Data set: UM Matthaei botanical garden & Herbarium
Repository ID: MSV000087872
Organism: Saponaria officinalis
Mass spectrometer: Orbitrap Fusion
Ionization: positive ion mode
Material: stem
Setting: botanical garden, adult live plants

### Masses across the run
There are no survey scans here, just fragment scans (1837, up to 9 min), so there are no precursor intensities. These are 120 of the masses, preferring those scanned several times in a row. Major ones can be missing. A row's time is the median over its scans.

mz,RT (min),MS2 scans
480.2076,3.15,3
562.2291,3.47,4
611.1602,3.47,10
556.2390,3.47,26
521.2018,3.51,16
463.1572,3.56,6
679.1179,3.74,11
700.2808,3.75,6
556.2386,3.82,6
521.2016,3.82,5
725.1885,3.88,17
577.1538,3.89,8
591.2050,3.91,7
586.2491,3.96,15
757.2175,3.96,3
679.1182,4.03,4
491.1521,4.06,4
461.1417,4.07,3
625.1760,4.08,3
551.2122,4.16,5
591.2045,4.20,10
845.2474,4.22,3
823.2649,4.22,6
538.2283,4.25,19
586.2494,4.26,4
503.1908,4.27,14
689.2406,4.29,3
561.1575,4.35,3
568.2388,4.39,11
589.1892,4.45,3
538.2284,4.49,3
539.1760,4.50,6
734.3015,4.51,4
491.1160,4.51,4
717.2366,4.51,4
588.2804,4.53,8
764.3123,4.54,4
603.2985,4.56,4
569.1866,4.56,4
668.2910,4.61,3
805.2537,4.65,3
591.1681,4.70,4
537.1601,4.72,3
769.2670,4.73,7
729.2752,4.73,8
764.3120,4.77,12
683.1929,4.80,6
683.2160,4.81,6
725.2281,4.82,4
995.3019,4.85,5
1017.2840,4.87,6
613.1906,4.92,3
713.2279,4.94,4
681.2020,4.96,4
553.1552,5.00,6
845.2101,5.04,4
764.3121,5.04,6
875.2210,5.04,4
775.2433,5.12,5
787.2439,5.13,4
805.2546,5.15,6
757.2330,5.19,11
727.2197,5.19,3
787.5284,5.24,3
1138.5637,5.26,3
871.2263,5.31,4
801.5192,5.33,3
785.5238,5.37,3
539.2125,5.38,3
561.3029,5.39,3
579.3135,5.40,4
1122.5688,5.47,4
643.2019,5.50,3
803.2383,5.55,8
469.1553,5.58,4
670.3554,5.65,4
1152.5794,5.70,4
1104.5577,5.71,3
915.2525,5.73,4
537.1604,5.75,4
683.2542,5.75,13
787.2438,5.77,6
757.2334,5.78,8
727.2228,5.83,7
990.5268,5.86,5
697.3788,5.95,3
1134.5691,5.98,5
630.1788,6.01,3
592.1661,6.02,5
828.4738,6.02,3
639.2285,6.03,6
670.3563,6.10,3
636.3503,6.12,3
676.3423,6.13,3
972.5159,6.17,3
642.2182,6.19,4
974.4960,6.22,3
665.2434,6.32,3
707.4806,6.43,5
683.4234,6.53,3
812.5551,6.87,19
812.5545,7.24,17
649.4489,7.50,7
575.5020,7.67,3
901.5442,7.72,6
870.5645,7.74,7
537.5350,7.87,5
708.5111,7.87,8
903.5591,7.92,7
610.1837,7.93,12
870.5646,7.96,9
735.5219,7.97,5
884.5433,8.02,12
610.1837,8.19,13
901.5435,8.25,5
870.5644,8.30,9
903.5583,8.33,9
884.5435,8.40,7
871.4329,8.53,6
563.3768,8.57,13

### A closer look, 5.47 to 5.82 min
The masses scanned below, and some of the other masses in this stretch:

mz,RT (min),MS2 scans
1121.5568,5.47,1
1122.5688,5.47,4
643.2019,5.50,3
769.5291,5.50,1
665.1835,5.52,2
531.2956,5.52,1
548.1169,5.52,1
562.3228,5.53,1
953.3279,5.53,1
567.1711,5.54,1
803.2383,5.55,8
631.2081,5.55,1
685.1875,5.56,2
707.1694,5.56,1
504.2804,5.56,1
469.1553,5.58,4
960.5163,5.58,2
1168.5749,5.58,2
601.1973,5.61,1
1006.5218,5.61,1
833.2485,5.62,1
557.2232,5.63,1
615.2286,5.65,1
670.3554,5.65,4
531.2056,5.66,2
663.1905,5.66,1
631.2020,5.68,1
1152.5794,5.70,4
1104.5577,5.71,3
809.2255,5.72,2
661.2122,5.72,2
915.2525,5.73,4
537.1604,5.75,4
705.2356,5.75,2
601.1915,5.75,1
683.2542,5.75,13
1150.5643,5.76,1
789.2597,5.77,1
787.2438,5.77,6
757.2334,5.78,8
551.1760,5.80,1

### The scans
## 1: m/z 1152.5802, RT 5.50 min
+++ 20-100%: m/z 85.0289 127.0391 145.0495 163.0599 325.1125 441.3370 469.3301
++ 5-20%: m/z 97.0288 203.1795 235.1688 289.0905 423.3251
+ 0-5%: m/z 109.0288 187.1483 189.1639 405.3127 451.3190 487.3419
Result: C54H90NO25+; most likely C54H86O25 as [M+NH4]+. No structure assigned. Confidence 0.99.
Annotated peaks: 487.3419 C30H47O5+ | 469.3301 C30H45O4+ | 441.3370 C29H45O3+ | 423.3251 C29H43O2+ | 325.1125 C12H21O10+ | 235.1688 C15H23O2+ | 203.1795 C15H23+ | 189.1639 C14H21+ | 187.1483 C14H19+ | 163.0599 C6H11O5+ | 145.0495 C6H9O4+ | 109.0288 C6H5O2+ | 97.0288 C5H5O2+ | 85.0289 C4H5O2+
Structure candidates for C54H86O25 [M+NH4]+, most likely first: CC1(C)CCC2(C(=O)OC3OC(COC4OC(CO)C(O)C(O)C4O)C(O)C(O)C3OC3OC(CO)C(O)C(O)C3O)CCC3(C)C(=CCC4C5(C)CCC(O)C(C)(C(=O)OC6OC(CO)C(O)C(O)C6O)C5CCC43C)C2C1 0.11 | Glanduloside A, CC1(C)CCC2(C(=O)OC3OC(COC4OC(CO)C(O)C(O)C4O)C(O)C(OC4OC(CO)C(O)C(O)C4O)C3O)CCC3(C)C(=CCC4C5(C)CCC(O)C(C)(C(=O)OC6OC(CO)C(O)C(O)C6O)C5CCC43C)C2C1 0.10 | CC1(C)CCC2(C(=O)OC3OC(COC4OC(CO)C(O)C(O)C4OC4OC(CO)C(O)C(O)C4O)C(O)C(O)C3O)CCC3(C)C(=CCC4C5(C)CCC(OC6OC(CO)C(O)C(O)C6O)C(C)(C(=O)O)C5CCC43C)C2C1 0.09 | vaccaroid A, CC1(C)CCC2(C(=O)OC3OC(COC4OC(CO)C(O)C(O)C4OC4OC(CO)C(O)C(O)C4O)C(O)C(OC4OC(CO)C(O)C(O)C4O)C3O)CCC3(C)C(=CCC4C5(C)CCC(O)C(C)(C(=O)O)C5CCC43C)C2C1 0.03 | not listed 0.67

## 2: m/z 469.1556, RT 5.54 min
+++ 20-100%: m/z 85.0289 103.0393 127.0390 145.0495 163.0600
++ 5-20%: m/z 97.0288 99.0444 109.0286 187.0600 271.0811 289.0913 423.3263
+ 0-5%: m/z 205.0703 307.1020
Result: Composition C18H29O14+; not identified further. Confidence 0.98.
Annotated peaks: 307.1020 C12H19O9+ | 289.0913 C12H17O8+ | 271.0811 C12H15O7+ | 205.0703 C8H13O6+ | 187.0600 C8H11O5+ | 163.0600 C6H11O5+ | 145.0495 C6H9O4+ | 109.0286 C6H5O2+ | 103.0393 C4H7O3+ | 99.0444 C5H7O2+ | 97.0288 C5H5O2+ | 85.0289 C4H5O2+

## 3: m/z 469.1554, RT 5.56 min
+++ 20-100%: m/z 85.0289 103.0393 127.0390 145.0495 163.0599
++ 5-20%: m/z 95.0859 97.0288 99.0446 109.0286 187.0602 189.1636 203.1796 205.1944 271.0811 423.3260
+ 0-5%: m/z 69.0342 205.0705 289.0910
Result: Composition C18H29O14+; not identified further. Confidence 0.98.
Annotated peaks: 289.0910 C12H17O8+ | 271.0811 C12H15O7+ | 205.0705 C8H13O6+ | 189.1636 C14H21+ | 187.0602 C8H11O5+ | 163.0599 C6H11O5+ | 145.0495 C6H9O4+ | 109.0286 C6H5O2+ | 103.0393 C4H7O3+ | 99.0446 C5H7O2+ | 97.0288 C5H5O2+ | 95.0859 C7H11+ | 85.0289 C4H5O2+ | 69.0342 C4H5O+

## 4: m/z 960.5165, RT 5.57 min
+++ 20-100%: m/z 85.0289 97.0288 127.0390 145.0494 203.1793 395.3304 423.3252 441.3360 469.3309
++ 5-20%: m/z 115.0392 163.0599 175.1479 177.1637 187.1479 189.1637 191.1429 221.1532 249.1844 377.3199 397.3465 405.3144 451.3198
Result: [M+NH4]+ of C47H74O19; a weak lead is CC1(C)CCC2(C(=O)OC3OC(COC4OC(CO)C(O)C(O)C4O)C(O)C(O)C3O)CCC3(C)C(=CCC4C5(C)CCC(OC6OCC(O)C(O)C6O)C(C)(C(=O)O)C5CCC43C)C2C1 or something close to it. Confidence 0.52.
Annotated peaks: 469.3309 C30H45O4+ | 451.3198 C30H43O3+ | 441.3360 C29H45O3+ | 423.3252 C29H43O2+ | 405.3144 C29H41O+ | 397.3465 C28H45O+ | 395.3304 C28H43O+ | 377.3199 C28H41+ | 249.1844 C16H25O2+ | 221.1532 C14H21O2+ | 203.1793 C15H23+ | 191.1429 C13H19O+ | 189.1637 C14H21+ | 187.1479 C14H19+ | 177.1637 C13H21+ | 175.1479 C13H19+ | 163.0599 C6H11O5+ | 145.0494 C6H9O4+ | 115.0392 C5H7O3+ | 97.0288 C5H5O2+ | 85.0289 C4H5O2+

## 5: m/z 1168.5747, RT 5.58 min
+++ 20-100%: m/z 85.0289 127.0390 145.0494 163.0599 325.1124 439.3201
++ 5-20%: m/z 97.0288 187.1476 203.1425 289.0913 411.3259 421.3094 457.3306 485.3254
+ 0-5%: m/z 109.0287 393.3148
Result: C54H90NO26+; most likely C54H86O26 as [M+NH4]+. No structure assigned. Confidence 0.98.
Annotated peaks: 485.3254 C30H45O5+ | 457.3306 C29H45O4+ | 439.3201 C29H43O3+ | 421.3094 C29H41O2+ | 411.3259 C28H43O2+ | 393.3148 C28H41O+ | 325.1124 C12H21O10+ | 289.0913 C12H17O8+ | 203.1425 C14H19O+ | 187.1476 C14H19+ | 163.0599 C6H11O5+ | 145.0494 C6H9O4+ | 109.0287 C6H5O2+ | 97.0288 C5H5O2+ | 85.0289 C4H5O2+

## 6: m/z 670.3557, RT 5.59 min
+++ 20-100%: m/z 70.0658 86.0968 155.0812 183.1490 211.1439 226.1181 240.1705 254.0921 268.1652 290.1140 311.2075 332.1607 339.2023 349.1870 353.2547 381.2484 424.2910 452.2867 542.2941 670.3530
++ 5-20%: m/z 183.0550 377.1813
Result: C33H48N7O8+; most likely C33H47N7O8 as [M+H]+. No structure assigned. Confidence 0.98.
Annotated peaks: 670.3530 C33H48N7O8+ (precursor) | 542.2941 C23H40N7O8+ | 452.2867 C22H38N5O5+ | 381.2484 C18H37O8+ | 377.1813 C18H25N4O5+ | 353.2547 C18H33N4O3+ | 349.1870 C17H25N4O4+ | 332.1607 C17H22N3O4+ | 311.2075 C15H27N4O3+ | 268.1652 C13H22N3O3+ | 254.0921 C14H12N3O2+ | 240.1705 C12H22N3O2+ | 226.1181 C10H16N3O3+ | 211.1439 C11H19N2O2+ | 183.1490 C10H19N2O+ | 183.0550 C11H7N2O+ | 155.0812 C7H11N2O2+ | 86.0968 C5H12N+ | 70.0658 C4H8N+

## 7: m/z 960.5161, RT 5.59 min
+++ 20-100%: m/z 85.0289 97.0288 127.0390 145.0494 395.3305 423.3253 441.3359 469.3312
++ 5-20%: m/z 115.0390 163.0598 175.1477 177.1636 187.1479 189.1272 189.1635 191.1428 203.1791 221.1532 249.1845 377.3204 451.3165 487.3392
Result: [M+NH4]+ of C47H74O19; a weak lead is CC1(C)CCC2(C(=O)OC3OC(COC4OC(CO)C(O)C(O)C4O)C(O)C(O)C3O)CCC3(C)C(=CCC4C5(C)CCC(OC6OCC(O)C(O)C6O)C(C)(C(=O)O)C5CCC43C)C2C1 or something close to it. Confidence 0.52.
Annotated peaks: 469.3312 C30H45O4+ | 441.3359 C29H45O3+ | 423.3253 C29H43O2+ | 395.3305 C28H43O+ | 377.3204 C28H41+ | 249.1845 C16H25O2+ | 221.1532 C14H21O2+ | 203.1791 C15H23+ | 191.1428 C13H19O+ | 189.1635 C14H21+ | 189.1272 C13H17O+ | 187.1479 C14H19+ | 177.1636 C13H21+ | 175.1477 C13H19+ | 163.0598 C6H11O5+ | 145.0494 C6H9O4+ | 115.0390 C5H7O3+ | 97.0288 C5H5O2+ | 85.0289 C4H5O2+

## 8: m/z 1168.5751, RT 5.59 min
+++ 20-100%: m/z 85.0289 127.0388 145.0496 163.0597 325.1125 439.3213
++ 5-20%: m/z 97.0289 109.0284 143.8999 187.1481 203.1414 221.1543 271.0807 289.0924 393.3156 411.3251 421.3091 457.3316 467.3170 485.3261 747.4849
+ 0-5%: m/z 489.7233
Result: C54H90NO26+; most likely C54H86O26 as [M+NH4]+. No structure assigned. Confidence 0.98.
Annotated peaks: 485.3261 C30H45O5+ | 457.3316 C29H45O4+ | 439.3213 C29H43O3+ | 421.3091 C29H41O2+ | 411.3251 C28H43O2+ | 393.3156 C28H41O+ | 325.1125 C12H21O10+ | 289.0924 C12H17O8+ | 271.0807 C12H15O7+ | 221.1543 C14H21O2+ | 187.1481 C14H19+ | 163.0597 C6H11O5+ | 145.0496 C6H9O4+ | 109.0284 C6H5O2+ | 97.0289 C5H5O2+ | 85.0289 C4H5O2+

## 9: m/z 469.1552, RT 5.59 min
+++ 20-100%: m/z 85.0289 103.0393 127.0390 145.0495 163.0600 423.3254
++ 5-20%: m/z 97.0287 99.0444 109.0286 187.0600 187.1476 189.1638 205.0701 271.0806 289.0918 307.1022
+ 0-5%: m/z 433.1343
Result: Composition C18H29O14+; not identified further. Confidence 0.98.
Annotated peaks: 433.1343 C18H25O12+ loss of 2 H2O | 307.1022 C12H19O9+ | 289.0918 C12H17O8+ | 271.0806 C12H15O7+ | 205.0701 C8H13O6+ | 189.1638 C14H21+ | 187.1476 C14H19+ | 187.0600 C8H11O5+ | 163.0600 C6H11O5+ | 145.0495 C6H9O4+ | 109.0286 C6H5O2+ | 103.0393 C4H7O3+ | 99.0444 C5H7O2+ | 97.0287 C5H5O2+ | 85.0289 C4H5O2+

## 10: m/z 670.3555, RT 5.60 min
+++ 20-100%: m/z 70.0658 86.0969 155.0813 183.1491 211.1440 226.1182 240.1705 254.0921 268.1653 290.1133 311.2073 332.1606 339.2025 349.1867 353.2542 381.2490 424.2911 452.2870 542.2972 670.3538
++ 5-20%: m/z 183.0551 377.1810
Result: C33H48N7O8+; most likely C33H47N7O8 as [M+H]+. No structure assigned. Confidence 0.98.
Annotated peaks: 670.3538 C33H48N7O8+ (precursor) | 542.2972 C28H40N5O6+ | 452.2870 C22H38N5O5+ | 339.2025 C16H27N4O4+ | 332.1606 C17H22N3O4+ | 290.1133 C14H16N3O4+ | 268.1653 C13H22N3O3+ | 254.0921 C14H12N3O2+ | 240.1705 C12H22N3O2+ | 226.1182 C10H16N3O3+ | 211.1440 C11H19N2O2+ | 183.1491 C10H19N2O+ | 183.0551 C11H7N2O+ | 155.0813 C7H11N2O2+ | 86.0969 C5H12N+ | 70.0658 C4H8N+

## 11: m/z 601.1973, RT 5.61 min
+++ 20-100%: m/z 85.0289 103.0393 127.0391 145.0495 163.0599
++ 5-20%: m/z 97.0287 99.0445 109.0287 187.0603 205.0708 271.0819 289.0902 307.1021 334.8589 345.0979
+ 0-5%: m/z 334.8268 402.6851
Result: Composition C23H37O18+; not identified further. Confidence 0.93.
Annotated peaks: 307.1021 C12H19O9+ | 271.0819 C12H15O7+ | 205.0708 C8H13O6+ | 187.0603 C8H11O5+ | 163.0599 C6H11O5+ | 145.0495 C6H9O4+ | 109.0287 C6H5O2+ | 103.0393 C4H7O3+ | 99.0445 C5H7O2+ | 97.0287 C5H5O2+ | 85.0289 C4H5O2+

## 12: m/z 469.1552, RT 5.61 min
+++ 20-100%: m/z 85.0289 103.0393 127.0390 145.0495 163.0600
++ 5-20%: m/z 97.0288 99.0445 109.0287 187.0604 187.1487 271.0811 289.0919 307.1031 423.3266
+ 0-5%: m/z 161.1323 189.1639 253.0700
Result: Composition C18H29O14+; not identified further. Confidence 0.98.
Annotated peaks: 307.1031 C12H19O9+ | 289.0919 C12H17O8+ | 271.0811 C12H15O7+ | 253.0700 C12H13O6+ | 189.1639 C14H21+ | 187.1487 C14H19+ | 187.0604 C8H11O5+ | 163.0600 C6H11O5+ | 161.1323 C12H17+ | 145.0495 C6H9O4+ | 109.0287 C6H5O2+ | 103.0393 C4H7O3+ | 99.0445 C5H7O2+ | 97.0288 C5H5O2+ | 85.0289 C4H5O2+

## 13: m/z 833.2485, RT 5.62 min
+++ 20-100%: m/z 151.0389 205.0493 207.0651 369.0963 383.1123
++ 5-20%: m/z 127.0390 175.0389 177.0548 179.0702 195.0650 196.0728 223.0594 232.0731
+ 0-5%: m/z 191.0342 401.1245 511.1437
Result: C39H45O20+; most likely C39H44O20 as [M+H]+. No structure assigned. A better scan would help confirm this. Confidence 0.84.
Annotated peaks: 511.1437 C23H27O13+ | 383.1123 C21H19O7+ | 369.0963 C20H17O7+ | 223.0594 C11H11O5+ | 207.0651 C11H11O4+ | 205.0493 C11H9O4+ | 195.0650 C10H11O4+ | 191.0342 C10H7O4+ | 179.0702 C10H11O3+ | 177.0548 C10H9O3+ | 175.0389 C10H7O3+ | 151.0389 C8H7O3+

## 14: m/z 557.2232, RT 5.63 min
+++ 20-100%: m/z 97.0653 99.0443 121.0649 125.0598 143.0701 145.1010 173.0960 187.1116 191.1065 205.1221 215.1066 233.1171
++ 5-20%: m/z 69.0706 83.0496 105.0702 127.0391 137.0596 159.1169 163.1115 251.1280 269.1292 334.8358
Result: Composition C26H37O13+; not identified further. Confidence 0.95.
Annotated peaks: 251.1280 C14H19O4+ | 233.1171 C14H17O3+ | 215.1066 C14H15O2+ | 205.1221 C13H17O2+ | 191.1065 C12H15O2+ | 187.1116 C13H15O+ | 173.0960 C12H13O+ | 163.1115 C11H15O+ | 159.1169 C12H15+ | 145.1010 C11H13+ | 143.0701 C7H11O3+ | 137.0596 C8H9O2+ | 125.0598 C7H9O2+ | 121.0649 C8H9O+ | 105.0702 C8H9+ | 99.0443 C5H7O2+ | 97.0653 C6H9O+ | 83.0496 C5H7O+ | 69.0706 C5H9+

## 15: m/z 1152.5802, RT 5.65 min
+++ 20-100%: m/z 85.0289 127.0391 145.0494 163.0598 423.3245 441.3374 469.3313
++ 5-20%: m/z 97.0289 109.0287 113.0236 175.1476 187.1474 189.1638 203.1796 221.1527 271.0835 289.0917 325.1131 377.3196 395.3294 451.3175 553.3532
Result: C54H90NO25+; most likely C54H86O25 as [M+NH4]+. No structure assigned. Confidence 0.98. Class: Prenol lipids.
Annotated peaks: 469.3313 C30H45O4+ | 441.3374 C29H45O3+ | 423.3245 C29H43O2+ | 377.3196 C28H41+ | 325.1131 C12H21O10+ | 289.0917 C12H17O8+ | 221.1527 C14H21O2+ | 203.1796 C15H23+ | 189.1638 C14H21+ | 187.1474 C14H19+ | 175.1476 C13H19+ | 163.0598 C6H11O5+ | 145.0494 C6H9O4+ | 113.0236 C5H5O3+ | 109.0287 C6H5O2+ | 97.0289 C5H5O2+ | 85.0289 C4H5O2+
Structure candidates for C54H86O25 [M+NH4]+, most likely first: CC1(C)CCC2(C(=O)OC3OC(COC4OC(CO)C(O)C(O)C4O)C(O)C(O)C3OC3OC(CO)C(O)C(O)C3O)CCC3(C)C(=CCC4C5(C)CCC(O)C(C)(C(=O)OC6OC(CO)C(O)C(O)C6O)C5CCC43C)C2C1 0.11 | Glanduloside A, CC1(C)CCC2(C(=O)OC3OC(COC4OC(CO)C(O)C(O)C4O)C(O)C(OC4OC(CO)C(O)C(O)C4O)C3O)CCC3(C)C(=CCC4C5(C)CCC(O)C(C)(C(=O)OC6OC(CO)C(O)C(O)C6O)C5CCC43C)C2C1 0.10 | CC1(C)CCC2(C(=O)OC3OC(COC4OC(CO)C(O)C(O)C4OC4OC(CO)C(O)C(O)C4O)C(O)C(O)C3O)CCC3(C)C(=CCC4C5(C)CCC(OC6OC(CO)C(O)C(O)C6O)C(C)(C(=O)O)C5CCC43C)C2C1 0.09 | vaccaroid A, CC1(C)CCC2(C(=O)OC3OC(COC4OC(CO)C(O)C(O)C4OC4OC(CO)C(O)C(O)C4O)C(O)C(OC4OC(CO)C(O)C(O)C4O)C3O)CCC3(C)C(=CCC4C5(C)CCC(O)C(C)(C(=O)O)C5CCC43C)C2C1 0.03 | not listed 0.67

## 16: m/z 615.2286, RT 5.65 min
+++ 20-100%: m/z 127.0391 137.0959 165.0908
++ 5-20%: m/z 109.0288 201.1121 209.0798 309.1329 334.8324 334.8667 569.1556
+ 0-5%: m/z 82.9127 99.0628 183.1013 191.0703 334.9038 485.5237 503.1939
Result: Best ion formula, uncertain: C28H39O15+. This ion alone may not settle the call. Confidence 0.86.
Annotated peaks: 309.1329 C16H21O6+ | 201.1121 C10H17O4+ | 191.0703 C11H11O3+ | 183.1013 C10H15O3+ | 165.0908 C10H13O2+ | 137.0959 C9H13O+ | 109.0288 C6H5O2+

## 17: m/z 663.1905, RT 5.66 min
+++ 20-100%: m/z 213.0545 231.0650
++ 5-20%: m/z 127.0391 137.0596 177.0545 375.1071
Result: Small ions: 137.0596 C8H9O2+. Candidate ion formulas, none certain: C31H35O16+ 0.47; C29H36NaO16+ 0.15.

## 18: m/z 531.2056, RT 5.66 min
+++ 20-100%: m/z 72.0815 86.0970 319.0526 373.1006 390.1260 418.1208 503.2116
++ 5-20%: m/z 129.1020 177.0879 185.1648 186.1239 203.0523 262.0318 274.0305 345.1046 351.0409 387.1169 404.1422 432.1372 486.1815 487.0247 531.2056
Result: Precursor loses CO to 503.2116. Small ions: 129.1020 C6H13N2O+.

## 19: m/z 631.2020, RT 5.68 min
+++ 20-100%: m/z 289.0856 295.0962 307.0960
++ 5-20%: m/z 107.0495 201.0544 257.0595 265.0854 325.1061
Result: Best ion formula, uncertain: C31H35O14+. Confidence 0.83.
Annotated peaks: 325.1061 C19H17O5+ | 307.0960 C19H15O4+ | 295.0962 C18H15O4+ | 289.0856 C19H13O3+ | 265.0854 C17H13O3+ | 201.0544 C12H9O3+ | 107.0495 C7H7O+

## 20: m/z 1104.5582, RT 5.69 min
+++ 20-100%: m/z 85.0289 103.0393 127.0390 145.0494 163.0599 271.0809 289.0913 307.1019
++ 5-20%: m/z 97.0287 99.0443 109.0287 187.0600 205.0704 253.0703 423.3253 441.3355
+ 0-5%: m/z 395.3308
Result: C53H86NO23+; most likely C53H82O23 as [M+NH4]+. No structure assigned. Confidence 1.00.
Annotated peaks: 441.3355 C29H45O3+ | 423.3253 C29H43O2+ | 395.3308 C28H43O+ | 307.1019 C12H19O9+ | 289.0913 C12H17O8+ | 271.0809 C12H15O7+ | 253.0703 C12H13O6+ | 205.0704 C8H13O6+ | 187.0600 C8H11O5+ | 163.0599 C6H11O5+ | 145.0494 C6H9O4+ | 109.0287 C6H5O2+ | 103.0393 C4H7O3+ | 99.0443 C5H7O2+ | 97.0287 C5H5O2+ | 85.0289 C4H5O2+

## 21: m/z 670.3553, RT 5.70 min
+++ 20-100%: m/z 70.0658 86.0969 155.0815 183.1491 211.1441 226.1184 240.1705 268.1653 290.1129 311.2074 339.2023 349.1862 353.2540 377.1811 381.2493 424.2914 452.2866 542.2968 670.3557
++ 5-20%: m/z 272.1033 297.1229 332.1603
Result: C33H48N7O8+; most likely C33H47N7O8 as [M+H]+. No structure assigned. Confidence 0.99.
Annotated peaks: 670.3557 C33H48N7O8+ (precursor) | 542.2968 C28H40N5O6+ | 452.2866 C22H38N5O5+ | 377.1811 C18H25N4O5+ | 332.1603 C17H22N3O4+ | 311.2074 C15H27N4O3+ | 297.1229 C17H17N2O3+ | 290.1129 C14H16N3O4+ | 272.1033 C14H14N3O3+ | 268.1653 C13H22N3O3+ | 240.1705 C12H22N3O2+ | 226.1184 C10H16N3O3+ | 211.1441 C11H19N2O2+ | 183.1491 C10H19N2O+ | 155.0815 C7H11N2O2+ | 86.0969 C5H12N+ | 70.0658 C4H8N+

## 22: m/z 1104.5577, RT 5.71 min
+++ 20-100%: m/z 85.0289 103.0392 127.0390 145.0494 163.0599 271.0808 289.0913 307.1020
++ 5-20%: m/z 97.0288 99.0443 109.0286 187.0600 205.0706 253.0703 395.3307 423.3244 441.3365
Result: C53H86NO23+; most likely C53H82O23 as [M+NH4]+. No structure assigned. Confidence 1.00.
Annotated peaks: 441.3365 C29H45O3+ | 395.3307 C28H43O+ | 307.1020 C12H19O9+ | 289.0913 C12H17O8+ | 271.0808 C12H15O7+ | 253.0703 C12H13O6+ | 205.0706 C8H13O6+ | 187.0600 C8H11O5+ | 163.0599 C6H11O5+ | 145.0494 C6H9O4+ | 109.0286 C6H5O2+ | 103.0392 C4H7O3+ | 99.0443 C5H7O2+ | 97.0288 C5H5O2+ | 85.0289 C4H5O2+

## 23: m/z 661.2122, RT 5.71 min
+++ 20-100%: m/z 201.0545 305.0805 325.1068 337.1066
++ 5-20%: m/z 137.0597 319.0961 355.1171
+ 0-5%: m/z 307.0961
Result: Best ion formula, uncertain: C32H37O15+. Confidence 0.85.
Annotated peaks: 355.1171 C20H19O6+ | 337.1066 C20H17O5+ | 325.1068 C19H17O5+ | 319.0961 C20H15O4+ | 307.0961 C19H15O4+ | 305.0805 C19H13O4+ | 201.0545 C12H9O3+ | 137.0597 C8H9O2+

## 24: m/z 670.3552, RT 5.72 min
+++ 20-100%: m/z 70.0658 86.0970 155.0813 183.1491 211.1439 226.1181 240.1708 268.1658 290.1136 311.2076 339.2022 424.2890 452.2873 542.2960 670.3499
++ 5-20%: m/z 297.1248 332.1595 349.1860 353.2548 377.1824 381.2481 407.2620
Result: C33H48N7O8+; most likely C33H47N7O8 as [M+H]+. No structure assigned. Confidence 0.98. Class: Carboxylic acids and derivatives.
Annotated peaks: 670.3499 C33H48N7O8+ (precursor) | 542.2960 C28H40N5O6+ | 452.2873 C22H38N5O5+ | 407.2620 C16H35N6O6+ | 381.2481 C18H37O8+ | 377.1824 C18H25N4O5+ | 353.2548 C18H33N4O3+ | 332.1595 C15H20N6O3+• | 311.2076 C15H27N4O3+ | 290.1136 C14H16N3O4+ | 268.1658 C13H22N3O3+ | 240.1708 C12H22N3O2+ | 226.1181 C10H16N3O3+ | 211.1439 C11H19N2O2+ | 183.1491 C10H19N2O+ | 155.0813 C7H11N2O2+ | 86.0970 C5H12N+ | 70.0658 C4H8N+

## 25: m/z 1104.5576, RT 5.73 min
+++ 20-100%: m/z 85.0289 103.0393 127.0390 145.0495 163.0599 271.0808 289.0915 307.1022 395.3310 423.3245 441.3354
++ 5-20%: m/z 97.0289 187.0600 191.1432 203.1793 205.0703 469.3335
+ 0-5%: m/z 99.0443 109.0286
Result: C53H86NO23+; most likely C53H82O23 as [M+NH4]+. No structure assigned. Confidence 1.00.
Annotated peaks: 441.3354 C29H45O3+ | 395.3310 C28H43O+ | 307.1022 C12H19O9+ | 289.0915 C12H17O8+ | 271.0808 C12H15O7+ | 205.0703 C8H13O6+ | 203.1793 C15H23+ | 191.1432 C13H19O+ | 187.0600 C8H11O5+ | 163.0599 C6H11O5+ | 145.0495 C6H9O4+ | 109.0286 C6H5O2+ | 103.0393 C4H7O3+ | 99.0443 C5H7O2+ | 97.0289 C5H5O2+ | 85.0289 C4H5O2+

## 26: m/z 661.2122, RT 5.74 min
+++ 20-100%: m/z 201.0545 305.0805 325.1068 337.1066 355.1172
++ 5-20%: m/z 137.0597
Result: Best ion formula, uncertain: C32H37O15+. Confidence 0.85.
Annotated peaks: 355.1172 C20H19O6+ | 337.1066 C20H17O5+ | 325.1068 C19H17O5+ | 305.0805 C19H13O4+ | 201.0545 C12H9O3+ | 137.0597 C8H9O2+

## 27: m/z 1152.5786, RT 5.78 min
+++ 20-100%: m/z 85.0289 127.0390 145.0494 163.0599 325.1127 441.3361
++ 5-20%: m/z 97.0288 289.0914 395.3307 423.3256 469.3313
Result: C54H90NO25+; most likely C54H86O25 as [M+NH4]+. No structure assigned. Confidence 0.99.
Annotated peaks: 469.3313 C30H45O4+ | 441.3361 C29H45O3+ | 423.3256 C29H43O2+ | 395.3307 C28H43O+ | 325.1127 C12H21O10+ | 289.0914 C12H17O8+ | 163.0599 C6H11O5+ | 145.0494 C6H9O4+ | 97.0288 C5H5O2+ | 85.0289 C4H5O2+
Structure candidates for C54H86O25 [M+NH4]+, most likely first: CC1(C)CCC2(C(=O)OC3OC(COC4OC(CO)C(O)C(O)C4O)C(O)C(O)C3OC3OC(CO)C(O)C(O)C3O)CCC3(C)C(=CCC4C5(C)CCC(O)C(C)(C(=O)OC6OC(CO)C(O)C(O)C6O)C5CCC43C)C2C1 0.11 | Glanduloside A, CC1(C)CCC2(C(=O)OC3OC(COC4OC(CO)C(O)C(O)C4O)C(O)C(OC4OC(CO)C(O)C(O)C4O)C3O)CCC3(C)C(=CCC4C5(C)CCC(O)C(C)(C(=O)OC6OC(CO)C(O)C(O)C6O)C5CCC43C)C2C1 0.10 | CC1(C)CCC2(C(=O)OC3OC(COC4OC(CO)C(O)C(O)C4OC4OC(CO)C(O)C(O)C4O)C(O)C(O)C3O)CCC3(C)C(=CCC4C5(C)CCC(OC6OC(CO)C(O)C(O)C6O)C(C)(C(=O)O)C5CCC43C)C2C1 0.09 | vaccaroid A, CC1(C)CCC2(C(=O)OC3OC(COC4OC(CO)C(O)C(O)C4OC4OC(CO)C(O)C(O)C4O)C(O)C(OC4OC(CO)C(O)C(O)C4O)C3O)CCC3(C)C(=CCC4C5(C)CCC(O)C(C)(C(=O)O)C5CCC43C)C2C1 0.03 | not listed 0.67

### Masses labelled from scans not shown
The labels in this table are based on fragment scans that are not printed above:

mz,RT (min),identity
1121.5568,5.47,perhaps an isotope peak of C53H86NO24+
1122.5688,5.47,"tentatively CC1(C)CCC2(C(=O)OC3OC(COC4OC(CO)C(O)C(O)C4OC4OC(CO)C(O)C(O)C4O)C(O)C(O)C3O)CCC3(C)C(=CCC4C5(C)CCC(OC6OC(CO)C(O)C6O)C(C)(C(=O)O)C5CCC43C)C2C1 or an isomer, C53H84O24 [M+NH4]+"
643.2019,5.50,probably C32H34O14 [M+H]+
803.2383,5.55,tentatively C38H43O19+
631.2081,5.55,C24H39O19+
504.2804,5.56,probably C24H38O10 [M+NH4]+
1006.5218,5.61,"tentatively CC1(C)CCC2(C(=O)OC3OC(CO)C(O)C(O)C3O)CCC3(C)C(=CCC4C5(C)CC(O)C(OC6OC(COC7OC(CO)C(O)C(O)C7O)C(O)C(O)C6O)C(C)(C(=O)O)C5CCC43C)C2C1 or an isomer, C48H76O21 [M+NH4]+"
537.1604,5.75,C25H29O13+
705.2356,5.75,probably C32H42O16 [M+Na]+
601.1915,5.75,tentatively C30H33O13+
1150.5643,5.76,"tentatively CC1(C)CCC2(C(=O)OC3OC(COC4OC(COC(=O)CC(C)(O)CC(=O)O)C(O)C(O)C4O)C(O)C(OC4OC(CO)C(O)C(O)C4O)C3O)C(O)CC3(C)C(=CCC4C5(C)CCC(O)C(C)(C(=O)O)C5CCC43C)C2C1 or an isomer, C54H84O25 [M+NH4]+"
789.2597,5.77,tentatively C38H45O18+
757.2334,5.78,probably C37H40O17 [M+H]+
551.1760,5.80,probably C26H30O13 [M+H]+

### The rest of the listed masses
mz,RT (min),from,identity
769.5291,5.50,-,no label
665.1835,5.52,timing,probably [M+Na]+ of the molecule that gives 643.2019 (C32H34O14)
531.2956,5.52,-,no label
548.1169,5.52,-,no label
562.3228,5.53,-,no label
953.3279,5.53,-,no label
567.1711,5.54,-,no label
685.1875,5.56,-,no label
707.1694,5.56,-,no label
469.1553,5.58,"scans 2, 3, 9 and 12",C18H29O14+
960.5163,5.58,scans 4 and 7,"tentatively CC1(C)CCC2(C(=O)OC3OC(COC4OC(CO)C(O)C(O)C4O)C(O)C(O)C3O)CCC3(C)C(=CCC4C5(C)CCC(OC6OCC(O)C(O)C6O)C(C)(C(=O)O)C5CCC43C)C2C1 or an isomer, C47H74O19 [M+NH4]+"
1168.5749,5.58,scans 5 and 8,probably C54H86O26 [M+NH4]+
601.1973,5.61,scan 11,C23H37O18+
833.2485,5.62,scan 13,probably C39H44O20 [M+H]+
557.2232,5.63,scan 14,C26H37O13+
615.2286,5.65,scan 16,tentatively C28H39O15+
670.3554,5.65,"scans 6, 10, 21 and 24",probably C33H47N7O8 [M+H]+
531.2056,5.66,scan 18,no label
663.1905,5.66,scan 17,no label
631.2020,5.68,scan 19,tentatively C31H35O14+
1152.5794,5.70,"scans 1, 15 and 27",probably C54H86O25 [M+NH4]+
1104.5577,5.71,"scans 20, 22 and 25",probably C53H82O23 [M+NH4]+
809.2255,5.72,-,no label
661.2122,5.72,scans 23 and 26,tentatively C32H37O15+
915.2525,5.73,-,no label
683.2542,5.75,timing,probably [M+H]+ of the molecule that gives 705.2356 (C32H42O16)
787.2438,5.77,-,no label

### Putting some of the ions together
- At 5.50 min, 2 masses probably come from one molecule, C32H34O14: 643.2019 [M+H]+ and 665.1835 [M+Na]+.
- At 5.75 min, 2 masses probably come from one molecule, C32H42O16: 705.2356 [M+Na]+ and 683.2542 [M+H]+.